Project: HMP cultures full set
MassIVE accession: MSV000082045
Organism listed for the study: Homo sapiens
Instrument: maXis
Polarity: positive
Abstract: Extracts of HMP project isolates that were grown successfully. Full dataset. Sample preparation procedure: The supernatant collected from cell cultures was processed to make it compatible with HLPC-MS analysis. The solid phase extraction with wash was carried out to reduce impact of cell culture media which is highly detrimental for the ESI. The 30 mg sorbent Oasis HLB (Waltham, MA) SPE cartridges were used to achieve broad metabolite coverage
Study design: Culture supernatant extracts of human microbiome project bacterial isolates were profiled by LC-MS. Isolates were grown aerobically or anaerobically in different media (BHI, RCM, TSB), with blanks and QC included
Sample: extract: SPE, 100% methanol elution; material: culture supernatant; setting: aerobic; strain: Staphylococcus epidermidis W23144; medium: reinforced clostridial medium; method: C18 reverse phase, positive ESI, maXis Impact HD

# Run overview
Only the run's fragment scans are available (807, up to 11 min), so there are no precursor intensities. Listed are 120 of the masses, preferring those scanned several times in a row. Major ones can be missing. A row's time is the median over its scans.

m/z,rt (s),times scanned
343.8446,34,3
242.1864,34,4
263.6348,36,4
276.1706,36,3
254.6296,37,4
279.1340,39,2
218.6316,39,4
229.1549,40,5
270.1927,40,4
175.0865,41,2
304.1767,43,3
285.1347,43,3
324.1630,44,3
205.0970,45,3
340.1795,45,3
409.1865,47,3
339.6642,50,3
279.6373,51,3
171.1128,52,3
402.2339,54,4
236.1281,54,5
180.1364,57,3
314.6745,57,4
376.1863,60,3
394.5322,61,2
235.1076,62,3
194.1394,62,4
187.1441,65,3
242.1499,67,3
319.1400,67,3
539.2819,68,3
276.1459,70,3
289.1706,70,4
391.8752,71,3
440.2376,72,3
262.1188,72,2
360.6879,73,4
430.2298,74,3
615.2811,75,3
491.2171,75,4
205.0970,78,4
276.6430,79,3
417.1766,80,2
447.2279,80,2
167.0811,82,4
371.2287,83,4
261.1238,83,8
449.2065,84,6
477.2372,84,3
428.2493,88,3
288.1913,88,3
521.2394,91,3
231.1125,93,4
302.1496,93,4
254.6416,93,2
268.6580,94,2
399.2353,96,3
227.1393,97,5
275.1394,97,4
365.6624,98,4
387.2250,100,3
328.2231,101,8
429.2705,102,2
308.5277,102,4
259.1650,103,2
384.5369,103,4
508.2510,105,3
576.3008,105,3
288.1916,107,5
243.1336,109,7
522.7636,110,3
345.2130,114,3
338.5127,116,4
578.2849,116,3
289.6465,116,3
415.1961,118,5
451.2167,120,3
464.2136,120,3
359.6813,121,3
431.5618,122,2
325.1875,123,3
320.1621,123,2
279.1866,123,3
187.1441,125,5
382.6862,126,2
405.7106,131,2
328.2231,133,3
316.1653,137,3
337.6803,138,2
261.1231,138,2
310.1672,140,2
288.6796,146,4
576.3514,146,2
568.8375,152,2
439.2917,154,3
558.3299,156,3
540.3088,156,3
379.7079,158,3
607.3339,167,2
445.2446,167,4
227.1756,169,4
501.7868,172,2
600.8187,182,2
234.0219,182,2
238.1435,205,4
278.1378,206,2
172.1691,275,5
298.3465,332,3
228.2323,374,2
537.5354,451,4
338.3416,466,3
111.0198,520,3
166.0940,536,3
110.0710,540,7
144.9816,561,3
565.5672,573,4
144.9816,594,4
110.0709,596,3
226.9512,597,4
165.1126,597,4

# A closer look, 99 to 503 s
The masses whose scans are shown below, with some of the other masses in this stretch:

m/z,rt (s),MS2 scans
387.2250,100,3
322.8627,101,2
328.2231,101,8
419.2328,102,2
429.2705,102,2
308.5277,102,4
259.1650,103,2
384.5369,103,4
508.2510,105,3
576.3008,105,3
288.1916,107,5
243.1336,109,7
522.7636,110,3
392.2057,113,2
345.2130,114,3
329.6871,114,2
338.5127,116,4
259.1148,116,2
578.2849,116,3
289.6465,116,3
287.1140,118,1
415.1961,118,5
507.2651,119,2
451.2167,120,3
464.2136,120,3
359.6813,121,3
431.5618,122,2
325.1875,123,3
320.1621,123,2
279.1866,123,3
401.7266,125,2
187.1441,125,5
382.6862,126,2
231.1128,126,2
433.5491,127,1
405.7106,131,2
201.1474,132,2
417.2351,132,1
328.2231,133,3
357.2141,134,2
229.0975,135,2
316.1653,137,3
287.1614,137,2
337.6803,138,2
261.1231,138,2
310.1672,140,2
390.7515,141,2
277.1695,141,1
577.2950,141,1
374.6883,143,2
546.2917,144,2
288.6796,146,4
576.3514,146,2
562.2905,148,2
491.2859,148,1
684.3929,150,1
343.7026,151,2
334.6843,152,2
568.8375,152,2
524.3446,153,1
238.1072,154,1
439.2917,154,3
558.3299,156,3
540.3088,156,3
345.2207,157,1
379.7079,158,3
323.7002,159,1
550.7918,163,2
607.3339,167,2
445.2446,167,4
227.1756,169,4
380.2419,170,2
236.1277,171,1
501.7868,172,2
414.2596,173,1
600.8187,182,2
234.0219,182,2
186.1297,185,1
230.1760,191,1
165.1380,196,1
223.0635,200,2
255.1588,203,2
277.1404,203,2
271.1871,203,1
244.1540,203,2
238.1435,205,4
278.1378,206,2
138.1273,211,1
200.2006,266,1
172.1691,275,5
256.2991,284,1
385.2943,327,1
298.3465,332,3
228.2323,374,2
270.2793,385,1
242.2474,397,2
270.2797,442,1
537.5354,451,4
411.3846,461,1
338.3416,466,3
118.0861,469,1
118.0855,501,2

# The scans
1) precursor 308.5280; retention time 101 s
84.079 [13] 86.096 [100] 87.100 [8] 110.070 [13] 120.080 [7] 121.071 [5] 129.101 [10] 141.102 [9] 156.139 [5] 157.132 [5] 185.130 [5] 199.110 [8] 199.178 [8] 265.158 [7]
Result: By mass alone: 86.096 C5H12N+. Commonly read as 86.096 (leucine or isoleucine immonium), though other structures fit.

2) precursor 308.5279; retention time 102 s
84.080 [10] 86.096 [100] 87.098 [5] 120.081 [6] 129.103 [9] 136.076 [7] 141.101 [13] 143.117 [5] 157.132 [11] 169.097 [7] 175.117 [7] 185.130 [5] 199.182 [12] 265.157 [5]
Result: By mass alone: 86.096 C5H12N+, 84.080 C5H10N+. Commonly read as 86.096 (leucine or isoleucine immonium), though other structures fit.

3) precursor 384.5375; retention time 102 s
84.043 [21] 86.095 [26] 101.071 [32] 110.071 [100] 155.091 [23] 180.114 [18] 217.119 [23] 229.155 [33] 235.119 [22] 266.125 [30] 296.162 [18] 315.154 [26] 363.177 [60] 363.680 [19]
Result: By mass alone: 101.071 C4H9N2O+, 86.095 C5H12N+. Commonly read as 86.095 (leucine or isoleucine immonium), though other structures fit.

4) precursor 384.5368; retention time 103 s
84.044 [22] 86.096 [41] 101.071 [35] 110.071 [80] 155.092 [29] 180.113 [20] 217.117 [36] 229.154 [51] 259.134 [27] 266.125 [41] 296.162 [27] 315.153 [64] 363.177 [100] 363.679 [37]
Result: By mass alone: 101.071 C4H9N2O+, 86.096 C5H12N+, 84.044 C4H6NO+. Commonly read as 86.096 (leucine or isoleucine immonium), 84.044 (glutamate or glutamine fragment), though other structures fit.

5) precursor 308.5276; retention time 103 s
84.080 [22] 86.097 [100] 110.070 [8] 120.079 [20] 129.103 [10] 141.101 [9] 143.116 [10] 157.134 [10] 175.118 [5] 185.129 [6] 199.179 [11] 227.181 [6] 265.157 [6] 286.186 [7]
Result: By mass alone: 86.097 C5H12N+, 84.080 C5H10N+. Commonly read as 86.097 (leucine or isoleucine immonium), 84.080 (lysine or pipecolate immonium), though other structures fit.

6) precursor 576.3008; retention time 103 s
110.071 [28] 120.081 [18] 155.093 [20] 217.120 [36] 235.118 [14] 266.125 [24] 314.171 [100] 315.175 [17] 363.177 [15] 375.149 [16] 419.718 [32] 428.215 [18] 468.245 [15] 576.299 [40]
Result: No annotation.

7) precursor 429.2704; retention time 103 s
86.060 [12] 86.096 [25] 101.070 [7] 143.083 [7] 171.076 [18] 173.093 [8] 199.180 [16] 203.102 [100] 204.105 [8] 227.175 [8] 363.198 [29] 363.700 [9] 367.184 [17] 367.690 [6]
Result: Likely formula C20H36N4O6 ([M+H]+, ion C20H37N4O6+). Estimated probability 0.96.
Annotated peaks:
- m/z 227.175 C12H23N2O2+
- m/z 203.102 C8H15N2O4+
- m/z 199.180 C11H23N2O+
- m/z 171.076 C7H11N2O3+
- m/z 101.070 C4H9N2O+
- m/z 86.096 C5H12N+
- m/z 86.060 C4H8NO+

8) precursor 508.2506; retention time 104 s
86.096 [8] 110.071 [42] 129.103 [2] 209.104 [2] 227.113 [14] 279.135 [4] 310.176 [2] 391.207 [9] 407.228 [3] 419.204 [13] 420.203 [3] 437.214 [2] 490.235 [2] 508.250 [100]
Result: Likely formula C22H33N7O7 ([M+H]+, ion C22H34N7O7+). Estimated probability 0.91. Likely class: Polypeptides.
Possible structures for C22H33N7O7 [M+H]+ (probability):
- CCC(C)C(NC(=O)CNC(=O)C1CCC(=O)N1)C(=O)NC(Cc1cnc[nH]1)C(=O)NC(C)C(=O)O (in silico), p=0.21
- none of these, p=0.79
Annotated peaks:
- m/z 508.250 C22H34N7O7+ precursor
- m/z 437.214 C19H29N6O6+ loss of C3H5NO
- m/z 419.204 C19H27N6O5+ loss of C3H7NO2
- m/z 407.228 C20H31N4O5+
- m/z 391.207 C18H27N6O4+
- m/z 110.071 C5H8N3+
- m/z 86.096 C5H12N+

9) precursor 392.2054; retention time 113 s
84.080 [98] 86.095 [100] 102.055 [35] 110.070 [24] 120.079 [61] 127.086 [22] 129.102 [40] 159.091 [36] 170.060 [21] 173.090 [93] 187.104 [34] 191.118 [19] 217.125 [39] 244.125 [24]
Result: By mass alone: 159.091 C10H11N2+, 102.055 C4H8NO2+, 86.095 C5H12N+, 84.080 C5H10N+. Commonly read as 159.091 (tryptophan immonium), 86.095 (leucine or isoleucine immonium), 84.080 (lysine or pipecolate immonium), though other structures fit.

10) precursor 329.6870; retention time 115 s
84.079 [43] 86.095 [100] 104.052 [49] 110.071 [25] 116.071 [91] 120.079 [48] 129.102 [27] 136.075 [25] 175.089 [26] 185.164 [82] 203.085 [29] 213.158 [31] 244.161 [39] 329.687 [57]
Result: By mass alone: 116.071 C5H10NO2+, 86.095 C5H12N+. Commonly read as 86.095 (leucine or isoleucine immonium), though other structures fit.

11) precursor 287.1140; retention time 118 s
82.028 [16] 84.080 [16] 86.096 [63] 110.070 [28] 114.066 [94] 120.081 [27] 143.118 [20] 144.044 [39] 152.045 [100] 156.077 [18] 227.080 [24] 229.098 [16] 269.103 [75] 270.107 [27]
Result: Likely formula C14H14N4O3 ([M+H]+, ion C14H15N4O3+). Estimated probability 0.73.
Annotated peaks:
- m/z 269.103 C14H13N4O2+ loss of H2O
- m/z 229.098 C13H13N2O2+ loss of CH2N2O
- m/z 227.080 C13H11N2O2+ loss of CH4N2O
- m/z 156.077 C6H10N3O2+
- m/z 152.045 C6H6N3O2+
- m/z 144.044 C9H6NO+
- m/z 114.066 C4H8N3O+
- m/z 110.070 C5H8N3+
- m/z 84.080 C5H10N+
- m/z 82.028 C4H4NO+

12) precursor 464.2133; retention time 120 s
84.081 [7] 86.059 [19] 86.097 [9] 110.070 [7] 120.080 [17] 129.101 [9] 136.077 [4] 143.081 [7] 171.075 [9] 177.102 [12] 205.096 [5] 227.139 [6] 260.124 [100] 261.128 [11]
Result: Likely formula C21H29N5O7 ([M+H]+, ion C21H30N5O7+). Estimated probability 0.96. Likely class: Carboxylic acids and derivatives.
Possible structures for C21H29N5O7 [M+H]+ (probability):
- CC(NC(=O)CNC(=O)C1CC(O)CN1C(=O)C(Cc1ccccc1)NC(=O)CN)C(=O)O (in silico), p=0.18
- none of these, p=0.82
Annotated peaks:
- m/z 260.124 C10H18N3O5+
- m/z 227.139 C11H19N2O3+
- m/z 205.096 C11H13N2O2+
- m/z 177.102 C10H13N2O+
- m/z 171.075 C7H11N2O3+
- m/z 143.081 C6H11N2O2+
- m/z 110.070 C5H8N3+
- m/z 86.097 C5H12N+
- m/z 86.059 C4H8NO+
- m/z 84.081 C5H10N+

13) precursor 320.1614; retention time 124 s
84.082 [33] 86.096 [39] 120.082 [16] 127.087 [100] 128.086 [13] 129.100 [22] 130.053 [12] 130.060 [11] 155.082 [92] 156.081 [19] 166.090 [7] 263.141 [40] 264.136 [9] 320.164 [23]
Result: Likely formula C16H21N3O4 ([M+H]+, ion C16H22N3O4+). Estimated probability 0.94.
Possible structures for C16H21N3O4 [M+H]+ (probability):
- Gly-Phe-Pro, NCC(=O)NC(Cc1ccccc1)C(=O)N1CCCC1C(=O)O, p=0.09
- Gly-Pro-Phe, NCC(=O)N1CCCC1C(=O)NC(Cc1ccccc1)C(=O)O, p=0.09
- none of these, p=0.82
Annotated peaks:
- m/z 156.081 C11H10N+
- m/z 155.082 C7H11N2O2+
- m/z 130.060 C4H8N3O2+
- m/z 130.053 C8H6N2+•
- m/z 127.087 C6H11N2O+
- m/z 86.096 C5H12N+
- m/z 84.082 C5H10N+

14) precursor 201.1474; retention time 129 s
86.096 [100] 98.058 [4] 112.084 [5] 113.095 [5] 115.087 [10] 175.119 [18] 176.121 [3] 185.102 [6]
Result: Unknown.

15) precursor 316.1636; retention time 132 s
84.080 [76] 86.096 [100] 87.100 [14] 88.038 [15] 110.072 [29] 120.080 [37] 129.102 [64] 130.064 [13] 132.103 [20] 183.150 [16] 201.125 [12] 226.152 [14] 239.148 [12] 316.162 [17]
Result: By mass alone: 130.064 C9H8N+, 88.038 C3H6NO2+, 86.096 C5H12N+, 84.080 C5H10N+. Commonly read as 86.096 (leucine or isoleucine immonium), 84.080 (lysine or pipecolate immonium), though other structures fit.

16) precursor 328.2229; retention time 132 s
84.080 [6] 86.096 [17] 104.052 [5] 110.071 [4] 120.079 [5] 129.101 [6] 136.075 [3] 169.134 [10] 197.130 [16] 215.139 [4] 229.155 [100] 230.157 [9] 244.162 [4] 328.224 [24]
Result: Likely formula C16H29N3O4 ([M+H]+, ion C16H30N3O4+). Estimated probability 0.98. Likely class: Carboxylic acids and derivatives.
Possible structures for C16H29N3O4 [M+H]+ (probability):
- Diprotin B, CC(C)CC(NC(=O)C1CCCN1C(=O)C(N)C(C)C)C(=O)O, p=0.44
- CCC(C)C(NC(=O)C1CCCN1C(=O)C(N)C(C)C)C(=O)O, p=0.30
- none of these, p=0.26
Annotated peaks:
- m/z 328.224 C16H30N3O4+ precursor
- m/z 229.155 C11H21N2O3+ loss of C5H9NO
- m/z 169.134 C9H17N2O+
- m/z 110.071 C5H8N3+
- m/z 86.096 C5H12N+
- m/z 84.080 C5H10N+

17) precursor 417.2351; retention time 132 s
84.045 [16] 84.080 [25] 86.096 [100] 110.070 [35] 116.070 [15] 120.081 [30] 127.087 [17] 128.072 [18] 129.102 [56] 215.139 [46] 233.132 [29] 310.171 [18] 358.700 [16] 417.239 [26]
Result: By mass alone: 116.070 C5H10NO2+, 86.096 C5H12N+, 84.080 C5H10N+, 84.045 C4H6NO+. Commonly read as 86.096 (leucine or isoleucine immonium), 84.080 (lysine or pipecolate immonium), 84.045 (glutamate or glutamine fragment), though other structures fit.

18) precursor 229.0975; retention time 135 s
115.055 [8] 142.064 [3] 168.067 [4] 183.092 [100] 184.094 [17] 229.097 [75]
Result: [M+H]+ of C13H12N2O2, probably CC1=NC(C(=O)O)Cc2c1[nH]c1ccccc21. Estimated probability 0.72.
Possible structures for C13H12N2O2 [M+H]+ (probability):
- CC1=NC(C(=O)O)Cc2c1[nH]c1ccccc21, p=0.72
- none of these, p=0.28
Annotated peaks:
- m/z 229.097 C13H13N2O2+ precursor
- m/z 183.092 C12H11N2+ loss of CH2O2
- m/z 115.055 C9H7+

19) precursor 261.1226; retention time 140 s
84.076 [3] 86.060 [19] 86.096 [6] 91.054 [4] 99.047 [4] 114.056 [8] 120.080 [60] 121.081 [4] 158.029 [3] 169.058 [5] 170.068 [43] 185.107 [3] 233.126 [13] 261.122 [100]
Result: The ion is C14H17N2O3+. Estimated probability 0.99. Likely class: Carboxylic acids and derivatives.
Annotated peaks:
- m/z 261.122 C14H17N2O3+ precursor
- m/z 233.126 C13H17N2O2+ loss of CO
- m/z 185.107 C12H13N2+ loss of C2H4O3
- m/z 170.068 C7H10N2O3+•
- m/z 114.056 C5H8NO2+
- m/z 91.054 C7H7+
- m/z 86.096 C5H12N+
- m/z 86.060 C4H8NO+

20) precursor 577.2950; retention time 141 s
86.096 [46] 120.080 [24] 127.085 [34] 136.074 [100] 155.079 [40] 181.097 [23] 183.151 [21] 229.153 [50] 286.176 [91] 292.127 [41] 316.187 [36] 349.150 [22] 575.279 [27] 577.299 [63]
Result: Likely formula C27H40N6O8 ([M+H]+, ion C27H41N6O8+). Estimated probability 0.98. Likely class: Polypeptides.
Annotated peaks:
- m/z 577.299 C27H41N6O8+ precursor
- m/z 349.150 C16H21N4O5+
- m/z 316.187 C14H26N3O5+
- m/z 292.127 C14H18N3O4+
- m/z 286.176 C13H24N3O4+
- m/z 229.153 C11H21N2O3+
- m/z 181.097 C9H13N2O2+
- m/z 155.079 C5H9N5O+•
- m/z 127.085 C6H11N2O+
- m/z 86.096 C5H12N+

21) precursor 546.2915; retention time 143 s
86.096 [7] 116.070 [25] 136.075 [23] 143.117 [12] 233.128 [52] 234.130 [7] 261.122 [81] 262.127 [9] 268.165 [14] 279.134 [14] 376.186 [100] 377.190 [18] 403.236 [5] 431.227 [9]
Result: Likely formula C27H39N5O7 ([M+H]+, ion C27H40N5O7+). Estimated probability 0.99. Likely class: Polypeptides.
Possible structures for C27H39N5O7 [M+H]+ (probability):
- CC(N)C(=O)NC(C(=O)N1CCCC1C(=O)NC(Cc1ccc(O)cc1)C(=O)N1CCCC1C(=O)O)C(C)C, p=0.09
- CCC(C)C(NC(=O)CN)C(=O)N1CCCC1C(=O)NC(Cc1ccc(O)cc1)C(=O)N1CCCC1C(=O)O (in silico), p=0.03
- none of these, p=0.88
Annotated peaks:
- m/z 431.227 C22H31N4O5+
- m/z 403.236 C26H31N2O2+
- m/z 376.186 C19H26N3O5+
- m/z 279.134 C14H19N2O4+
- m/z 268.165 C13H22N3O3+
- m/z 261.122 C14H17N2O3+
- m/z 233.128 C13H17N2O2+
- m/z 143.117 C7H15N2O+
- m/z 136.075 C8H10NO+
- m/z 116.070 C5H10NO2+
- m/z 86.096 C5H12N+

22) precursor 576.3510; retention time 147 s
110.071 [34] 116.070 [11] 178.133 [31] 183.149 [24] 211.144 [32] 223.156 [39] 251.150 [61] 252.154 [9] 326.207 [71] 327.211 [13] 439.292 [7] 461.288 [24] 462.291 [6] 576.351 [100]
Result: Likely formula C28H45N7O6 ([M+H]+, ion C28H46N7O6+). Estimated probability 0.99. Likely class: Polypeptides.
Possible structures for C28H45N7O6 [M+H]+ (probability):
- CC(C)CC(NC(=O)C1CCCN1C(=O)C(CC(C)C)NC(=O)C(N)Cc1cnc[nH]1)C(=O)N1CCCC1C(=O)O, p=0.13
- CCC(C)C(NC(=O)C1CCCN1C(=O)C(NC(=O)C(N)Cc1cnc[nH]1)C(C)CC)C(=O)N1CCCC1C(=O)O (in silico), p=0.04
- CCC(C)C(NC(=O)C(N)Cc1cnc[nH]1)C(=O)N1CCCC1C(=O)NC(CC(C)C)C(=O)N1CCCC1C(=O)O (in silico), p=0.03
- none of these, p=0.80
Annotated peaks:
- m/z 576.351 C28H46N7O6+ precursor
- m/z 251.150 C12H19N4O2+
- m/z 223.156 C11H19N4O+
- m/z 211.144 C11H19N2O2+
- m/z 183.149 C10H19N2O+
- m/z 178.133 C10H16N3+
- m/z 116.070 C5H10NO2+
- m/z 110.071 C5H8N3+

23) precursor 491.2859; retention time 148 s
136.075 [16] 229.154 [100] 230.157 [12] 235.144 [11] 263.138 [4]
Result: The ion is C25H39N4O6+. Estimated probability 0.99. Likely class: Carboxylic acids and derivatives.
Annotated peaks:
- m/z 263.138 C14H19N2O3+
- m/z 235.144 C13H19N2O2+
- m/z 229.154 C11H21N2O3+
- m/z 136.075 C8H10NO+

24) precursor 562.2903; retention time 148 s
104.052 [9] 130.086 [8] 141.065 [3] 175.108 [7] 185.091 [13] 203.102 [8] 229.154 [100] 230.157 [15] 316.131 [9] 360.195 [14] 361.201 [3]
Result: Likely formula C24H43N5O8S ([M+H]+, ion C24H44N5O8S+). Estimated probability 0.91.
Annotated peaks:
- m/z 316.131 C13H22N3O4S+
- m/z 229.154 C11H21N2O3+
- m/z 203.102 C8H15N2O4+
- m/z 185.091 C8H13N2O3+
- m/z 175.108 C7H15N2O3+
- m/z 130.086 C6H12NO2+
- m/z 104.052 C4H10NS+

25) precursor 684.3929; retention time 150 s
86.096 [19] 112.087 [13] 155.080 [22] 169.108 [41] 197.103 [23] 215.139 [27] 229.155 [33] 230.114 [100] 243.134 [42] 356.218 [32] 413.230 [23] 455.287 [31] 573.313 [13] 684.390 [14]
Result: Likely formula C31H53N7O10 ([M+H]+, ion C31H54N7O10+). Estimated probability 0.86. Likely class: Carboxylic acids and derivatives. A better scan would help confirm this.
Annotated peaks:
- m/z 684.390 C31H54N7O10+ precursor
- m/z 573.313 C26H45N4O10+
- m/z 229.155 C11H21N2O3+
- m/z 215.139 C10H19N2O3+
- m/z 169.108 C7H13N4O+
- m/z 155.080 C7H11N2O2+
- m/z 112.087 C5H10N3+
- m/z 86.096 C5H12N+

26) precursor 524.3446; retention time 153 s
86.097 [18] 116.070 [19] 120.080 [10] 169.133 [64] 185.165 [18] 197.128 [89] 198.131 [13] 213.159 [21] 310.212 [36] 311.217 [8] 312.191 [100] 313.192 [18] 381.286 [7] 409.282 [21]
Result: Likely formula C26H45N5O6 ([M+H]+, ion C26H46N5O6+). Estimated probability 0.96. Likely class: Polypeptides.
Possible structures for C26H45N5O6 [M+H]+ (probability):
- CC(C)CC(NC(=O)C(N)C(C)C)C(=O)N1CCCC1C(=O)NC(C(=O)N1CCCC1C(=O)O)C(C)C, p=0.45
- CCC(C)C(NC(=O)C(N)C(C)C)C(=O)N1CCCC1C(=O)NC(C(=O)N1CCCC1C(=O)O)C(C)C (in silico), p=0.05
- none of these, p=0.50
Annotated peaks:
- m/z 312.191 C15H26N3O4+
- m/z 310.212 C16H28N3O3+
- m/z 213.159 C11H21N2O2+
- m/z 197.128 C10H17N2O2+
- m/z 185.165 C10H21N2O+
- m/z 169.133 C9H17N2O+
- m/z 116.070 C5H10NO2+
- m/z 86.097 C5H12N+

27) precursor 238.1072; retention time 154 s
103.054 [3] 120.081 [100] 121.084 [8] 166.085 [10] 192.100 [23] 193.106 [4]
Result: Likely formula C12H15NO4 ([M+H]+, ion C12H16NO4+). Estimated probability 0.93. Likely class: Carboxylic acids and derivatives. A better scan would help confirm this.
Possible structures for C12H15NO4 [M+H]+ (probability):
- N-lactoyl-phenylalanine, CC(O)C(=O)NC(Cc1ccccc1)C(=O)O, p=0.25
- none of these, p=0.75
Annotated peaks:
- m/z 166.085 C9H12NO2+ loss of C3H4O2

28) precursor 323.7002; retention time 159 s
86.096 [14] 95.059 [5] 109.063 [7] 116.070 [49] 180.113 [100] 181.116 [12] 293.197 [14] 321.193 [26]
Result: By mass alone: 116.070 C5H10NO2+, 86.096 C5H12N+.

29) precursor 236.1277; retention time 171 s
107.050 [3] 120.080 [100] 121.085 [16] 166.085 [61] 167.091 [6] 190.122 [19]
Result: Putatively Phe-C4:0 (C13H17NO3, [M+H]+): CCCC(=O)NC(Cc1ccccc1)C(=O)O.
Annotated peaks:
- m/z 190.122 C12H16NO+ loss of CH2O2
- m/z 166.085 C9H12NO2+ from *NC(Cc1ccccc1)C(=O)O

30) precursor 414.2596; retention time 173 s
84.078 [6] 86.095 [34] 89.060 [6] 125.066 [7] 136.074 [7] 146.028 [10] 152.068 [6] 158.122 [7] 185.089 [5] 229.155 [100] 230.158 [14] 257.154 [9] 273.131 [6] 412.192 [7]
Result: Likely formula C20H35N3O6 ([M+H]+, ion C20H36N3O6+). Estimated probability 0.83.
Possible structures for C20H35N3O6 [M+H]+ (probability):
- CCC(C)C(NC(=O)C(C)O)C(=O)N1CCCC1C(=O)NC(CC(C)C)C(=O)O (in silico), p=0.09
- CCC(C)C(NC(=O)C1CCCN1C(=O)C(CC(C)C)NC(=O)C(C)O)C(=O)O (in silico), p=0.03
- none of these, p=0.88
Annotated peaks:
- m/z 257.154 C17H21O2+
- m/z 229.155 C11H21N2O3+
- m/z 136.074 C8H10NO+
- m/z 89.060 C4H9O2+
- m/z 86.095 C5H12N+

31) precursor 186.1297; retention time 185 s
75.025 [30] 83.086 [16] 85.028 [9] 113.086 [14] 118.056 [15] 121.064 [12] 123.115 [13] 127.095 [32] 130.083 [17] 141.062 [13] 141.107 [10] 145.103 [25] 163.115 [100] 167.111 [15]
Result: Not annotated.

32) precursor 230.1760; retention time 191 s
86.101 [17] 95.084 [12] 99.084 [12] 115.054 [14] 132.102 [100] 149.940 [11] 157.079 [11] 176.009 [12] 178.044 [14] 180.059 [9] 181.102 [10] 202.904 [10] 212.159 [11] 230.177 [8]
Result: Likely formula C12H23NO3 ([M+H]+, ion C12H24NO3+). Estimated probability 0.95. Likely class: Carboxylic acids and derivatives.
Annotated peaks:
- m/z 230.177 C12H24NO3+ precursor
- m/z 132.102 C6H14NO2+ loss of C6H10O
- m/z 115.054 C9H7+
- m/z 95.084 C7H11+

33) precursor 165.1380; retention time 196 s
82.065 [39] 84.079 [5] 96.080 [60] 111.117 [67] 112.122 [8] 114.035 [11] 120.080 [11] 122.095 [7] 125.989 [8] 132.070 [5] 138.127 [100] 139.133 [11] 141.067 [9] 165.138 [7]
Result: Likely formula C10H16N2 ([M+H]+, ion C10H17N2+). Estimated probability 0.94.
Annotated peaks:
- m/z 165.138 C10H17N2+ precursor
- m/z 138.127 C9H16N+ loss of HCN
- m/z 122.095 C8H12N+ loss of C2H5N
- m/z 111.117 C8H15+ loss of C2H2N2
- m/z 96.080 C6H10N+ loss of C4H7N
- m/z 82.065 C5H8N+ loss of C5H9N

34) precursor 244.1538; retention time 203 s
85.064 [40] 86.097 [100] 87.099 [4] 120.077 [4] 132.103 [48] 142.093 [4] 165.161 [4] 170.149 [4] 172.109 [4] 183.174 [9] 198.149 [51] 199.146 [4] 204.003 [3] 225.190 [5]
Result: The ion is C12H22NO4+. Estimated probability 1.00. Likely class: Carboxylic acids and derivatives.
Annotated peaks:
- m/z 198.149 C11H20NO2+ loss of CH2O2
- m/z 86.097 C5H12N+
- m/z 85.064 C5H9O+

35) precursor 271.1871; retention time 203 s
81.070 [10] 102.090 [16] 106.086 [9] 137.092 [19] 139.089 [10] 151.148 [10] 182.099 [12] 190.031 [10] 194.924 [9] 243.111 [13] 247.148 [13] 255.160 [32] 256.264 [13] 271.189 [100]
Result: By mass alone: 106.086 C4H12NO2+.

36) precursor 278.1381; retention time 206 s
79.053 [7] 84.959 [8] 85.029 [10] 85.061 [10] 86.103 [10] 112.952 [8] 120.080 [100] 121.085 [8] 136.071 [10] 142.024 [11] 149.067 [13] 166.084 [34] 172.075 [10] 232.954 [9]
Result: Likely formula C15H19NO4 ([M+H]+, ion C15H20NO4+). Estimated probability 0.98. Likely class: Carboxylic acids and derivatives.
Annotated peaks:
- m/z 172.075 C11H10NO+
- m/z 85.029 C4H5O2+
- m/z 79.053 C6H7+

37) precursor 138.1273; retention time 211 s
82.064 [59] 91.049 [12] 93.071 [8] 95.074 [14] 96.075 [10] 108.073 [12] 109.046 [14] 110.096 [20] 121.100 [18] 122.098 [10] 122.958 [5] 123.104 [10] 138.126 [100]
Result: The ion is C9H16N+. May be an in-source fragment. Estimated probability 0.98.
Annotated peaks:
- m/z 138.126 C9H16N+ precursor
- m/z 121.100 C9H13+ loss of NH3
- m/z 110.096 C7H12N+ loss of C2H4
- m/z 93.071 C7H9+ loss of C2H7N
- m/z 82.064 C5H8N+ loss of C4H8

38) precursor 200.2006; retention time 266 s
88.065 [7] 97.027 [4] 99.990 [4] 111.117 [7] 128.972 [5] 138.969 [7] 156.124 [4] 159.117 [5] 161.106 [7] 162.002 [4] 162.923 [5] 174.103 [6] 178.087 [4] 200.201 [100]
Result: Best ion formula, uncertain: C12H26NO+.

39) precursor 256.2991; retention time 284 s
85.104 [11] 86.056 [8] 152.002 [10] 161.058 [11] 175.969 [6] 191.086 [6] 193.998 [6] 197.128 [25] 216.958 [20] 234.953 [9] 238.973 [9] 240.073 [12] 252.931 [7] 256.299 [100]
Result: Best ion formula, uncertain: C17H38N+. A better scan would help confirm this.

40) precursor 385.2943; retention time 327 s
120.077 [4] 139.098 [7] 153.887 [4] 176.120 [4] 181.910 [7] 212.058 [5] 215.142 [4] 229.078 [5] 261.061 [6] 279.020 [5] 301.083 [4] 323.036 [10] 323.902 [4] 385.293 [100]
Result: Best ion formula, uncertain: C22H41O5+. A better scan would help confirm this.

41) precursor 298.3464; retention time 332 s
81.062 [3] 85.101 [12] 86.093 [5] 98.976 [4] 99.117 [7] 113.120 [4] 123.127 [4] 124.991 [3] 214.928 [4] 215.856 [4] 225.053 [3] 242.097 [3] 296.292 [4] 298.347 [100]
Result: The ion is C20H44N+.

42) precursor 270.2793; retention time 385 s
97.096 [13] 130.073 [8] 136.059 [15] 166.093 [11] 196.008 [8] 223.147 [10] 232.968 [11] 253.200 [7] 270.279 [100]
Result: Best ion formula, uncertain: C17H36NO+. A better scan would help confirm this.

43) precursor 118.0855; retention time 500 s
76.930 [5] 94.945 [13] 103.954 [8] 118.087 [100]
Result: Best ion formula, uncertain: C5H12NO2+. A better scan would help confirm this.

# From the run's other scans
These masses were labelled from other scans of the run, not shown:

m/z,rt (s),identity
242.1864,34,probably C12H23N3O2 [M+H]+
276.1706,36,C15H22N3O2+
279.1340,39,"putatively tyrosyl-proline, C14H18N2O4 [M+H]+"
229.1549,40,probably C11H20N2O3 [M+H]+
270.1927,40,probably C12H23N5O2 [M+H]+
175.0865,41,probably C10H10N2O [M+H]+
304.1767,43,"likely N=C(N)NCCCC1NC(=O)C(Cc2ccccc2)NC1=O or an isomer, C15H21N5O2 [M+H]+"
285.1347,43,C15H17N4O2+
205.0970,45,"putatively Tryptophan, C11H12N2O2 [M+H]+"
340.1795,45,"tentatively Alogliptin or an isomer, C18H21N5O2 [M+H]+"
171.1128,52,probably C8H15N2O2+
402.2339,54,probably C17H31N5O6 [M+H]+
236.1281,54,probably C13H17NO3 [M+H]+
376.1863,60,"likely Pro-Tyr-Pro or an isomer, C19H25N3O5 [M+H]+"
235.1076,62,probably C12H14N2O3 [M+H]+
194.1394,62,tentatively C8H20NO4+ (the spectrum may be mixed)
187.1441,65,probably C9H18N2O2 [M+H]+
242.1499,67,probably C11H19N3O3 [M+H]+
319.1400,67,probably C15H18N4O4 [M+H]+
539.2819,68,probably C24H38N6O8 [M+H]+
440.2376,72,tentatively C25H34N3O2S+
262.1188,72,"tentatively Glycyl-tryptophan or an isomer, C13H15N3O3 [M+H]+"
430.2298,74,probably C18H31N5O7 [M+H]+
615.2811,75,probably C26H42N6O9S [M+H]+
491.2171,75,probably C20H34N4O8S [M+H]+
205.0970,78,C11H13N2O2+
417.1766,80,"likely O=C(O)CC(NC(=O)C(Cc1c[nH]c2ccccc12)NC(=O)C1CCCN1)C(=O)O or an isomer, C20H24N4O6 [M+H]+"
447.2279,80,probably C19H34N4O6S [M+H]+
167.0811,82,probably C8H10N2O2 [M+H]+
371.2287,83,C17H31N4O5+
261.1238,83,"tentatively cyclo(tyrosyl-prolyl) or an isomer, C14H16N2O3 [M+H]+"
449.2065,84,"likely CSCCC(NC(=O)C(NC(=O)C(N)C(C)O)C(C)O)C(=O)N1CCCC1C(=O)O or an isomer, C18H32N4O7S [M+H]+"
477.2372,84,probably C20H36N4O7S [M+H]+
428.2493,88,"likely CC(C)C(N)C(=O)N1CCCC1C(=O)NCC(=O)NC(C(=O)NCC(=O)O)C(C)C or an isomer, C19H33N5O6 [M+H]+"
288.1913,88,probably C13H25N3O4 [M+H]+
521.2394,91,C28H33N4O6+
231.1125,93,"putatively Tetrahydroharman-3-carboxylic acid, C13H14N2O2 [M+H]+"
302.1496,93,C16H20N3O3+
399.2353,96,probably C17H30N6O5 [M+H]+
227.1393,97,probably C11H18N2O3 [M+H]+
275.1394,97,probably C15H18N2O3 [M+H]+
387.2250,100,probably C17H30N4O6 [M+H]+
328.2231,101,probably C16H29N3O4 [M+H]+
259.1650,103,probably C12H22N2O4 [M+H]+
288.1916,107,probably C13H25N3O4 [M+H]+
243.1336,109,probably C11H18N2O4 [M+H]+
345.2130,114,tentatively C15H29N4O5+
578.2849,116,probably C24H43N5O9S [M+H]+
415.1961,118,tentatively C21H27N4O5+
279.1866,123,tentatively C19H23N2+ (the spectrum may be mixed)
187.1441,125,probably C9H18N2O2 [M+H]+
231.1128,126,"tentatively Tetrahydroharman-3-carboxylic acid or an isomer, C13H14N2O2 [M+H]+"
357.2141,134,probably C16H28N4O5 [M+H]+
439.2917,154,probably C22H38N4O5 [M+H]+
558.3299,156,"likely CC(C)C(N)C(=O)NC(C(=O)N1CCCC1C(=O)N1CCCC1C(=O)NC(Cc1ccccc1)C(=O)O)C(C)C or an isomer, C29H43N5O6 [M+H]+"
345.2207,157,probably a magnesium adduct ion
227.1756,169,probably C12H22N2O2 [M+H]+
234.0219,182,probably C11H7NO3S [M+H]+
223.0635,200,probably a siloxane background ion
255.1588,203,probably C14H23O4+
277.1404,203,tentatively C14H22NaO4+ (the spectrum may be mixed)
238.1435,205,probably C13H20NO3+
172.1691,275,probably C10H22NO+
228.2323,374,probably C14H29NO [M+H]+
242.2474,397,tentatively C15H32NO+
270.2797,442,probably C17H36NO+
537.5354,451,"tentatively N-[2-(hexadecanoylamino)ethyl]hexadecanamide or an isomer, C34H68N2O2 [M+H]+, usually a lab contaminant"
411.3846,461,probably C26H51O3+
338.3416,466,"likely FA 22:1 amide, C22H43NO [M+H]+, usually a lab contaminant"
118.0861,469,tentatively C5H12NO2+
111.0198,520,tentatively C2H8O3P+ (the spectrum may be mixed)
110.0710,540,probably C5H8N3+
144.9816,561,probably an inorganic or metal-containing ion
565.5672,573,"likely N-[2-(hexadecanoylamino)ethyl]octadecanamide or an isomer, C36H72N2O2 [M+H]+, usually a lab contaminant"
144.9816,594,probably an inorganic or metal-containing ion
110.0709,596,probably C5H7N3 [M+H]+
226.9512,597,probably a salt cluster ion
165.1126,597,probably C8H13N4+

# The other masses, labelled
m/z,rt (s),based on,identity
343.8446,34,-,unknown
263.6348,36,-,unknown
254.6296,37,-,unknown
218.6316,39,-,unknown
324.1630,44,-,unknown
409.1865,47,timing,probably [2M+H]+ of the molecule that gives 205.0970 (putatively Tryptophan)
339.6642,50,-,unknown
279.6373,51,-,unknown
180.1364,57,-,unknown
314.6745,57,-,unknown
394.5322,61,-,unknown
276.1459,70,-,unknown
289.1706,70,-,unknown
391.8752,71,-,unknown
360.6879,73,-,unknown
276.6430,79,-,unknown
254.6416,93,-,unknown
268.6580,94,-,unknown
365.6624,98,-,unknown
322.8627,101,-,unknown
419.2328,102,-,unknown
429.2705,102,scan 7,probably C20H36N4O6 [M+H]+
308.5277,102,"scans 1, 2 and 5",unknown
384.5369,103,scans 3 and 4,unknown
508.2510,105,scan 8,probably C22H33N7O7 [M+H]+
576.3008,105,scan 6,unknown
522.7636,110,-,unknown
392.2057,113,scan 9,unknown
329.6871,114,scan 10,unknown
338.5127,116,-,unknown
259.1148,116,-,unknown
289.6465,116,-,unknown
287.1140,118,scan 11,probably C14H14N4O3 [M+H]+
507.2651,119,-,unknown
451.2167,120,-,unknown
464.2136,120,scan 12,probably C21H29N5O7 [M+H]+
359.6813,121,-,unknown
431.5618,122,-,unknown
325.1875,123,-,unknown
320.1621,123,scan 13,probably C16H21N3O4 [M+H]+
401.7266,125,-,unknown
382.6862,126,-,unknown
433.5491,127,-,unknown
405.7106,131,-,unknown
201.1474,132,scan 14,unknown
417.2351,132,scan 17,unknown
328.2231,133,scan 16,probably C16H29N3O4 [M+H]+
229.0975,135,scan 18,"likely CC1=NC(C(=O)O)Cc2c1[nH]c1ccccc21, C13H12N2O2 [M+H]+"
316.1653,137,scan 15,unknown
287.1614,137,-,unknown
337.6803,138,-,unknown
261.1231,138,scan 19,C14H17N2O3+
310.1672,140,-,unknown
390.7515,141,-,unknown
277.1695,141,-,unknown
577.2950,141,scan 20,probably C27H40N6O8 [M+H]+
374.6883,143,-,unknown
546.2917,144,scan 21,probably C27H39N5O7 [M+H]+
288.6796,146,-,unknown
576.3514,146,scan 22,probably C28H45N7O6 [M+H]+
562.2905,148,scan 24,probably C24H43N5O8S [M+H]+
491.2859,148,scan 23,C25H39N4O6+
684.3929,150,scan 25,probably C31H53N7O10 [M+H]+
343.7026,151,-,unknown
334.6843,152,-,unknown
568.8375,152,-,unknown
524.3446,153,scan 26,probably C26H45N5O6 [M+H]+
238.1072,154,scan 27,probably C12H15NO4 [M+H]+
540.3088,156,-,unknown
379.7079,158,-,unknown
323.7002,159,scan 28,unknown
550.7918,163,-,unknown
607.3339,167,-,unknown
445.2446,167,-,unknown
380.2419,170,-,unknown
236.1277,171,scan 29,"putatively Phe-C4:0, C13H17NO3 [M+H]+"
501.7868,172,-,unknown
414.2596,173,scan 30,probably C20H35N3O6 [M+H]+
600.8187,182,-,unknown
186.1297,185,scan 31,unknown
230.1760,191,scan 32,probably C12H23NO3 [M+H]+
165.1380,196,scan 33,probably C10H16N2 [M+H]+
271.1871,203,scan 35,unknown
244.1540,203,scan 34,C12H22NO4+
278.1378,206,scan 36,probably C15H19NO4 [M+H]+
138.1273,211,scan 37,C9H16N+
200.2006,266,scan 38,tentatively C12H26NO+
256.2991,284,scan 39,tentatively C17H38N+
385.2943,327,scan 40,tentatively C22H41O5+
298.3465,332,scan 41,probably C20H44N+
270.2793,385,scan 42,tentatively C17H36NO+
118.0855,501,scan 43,tentatively C5H12NO2+
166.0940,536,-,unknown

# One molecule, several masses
- At 45 s, 2 masses probably come from one molecule, putatively Tryptophan (C11H12N2O2): 205.0970 [M+H]+ and 409.1865 [2M+H]+.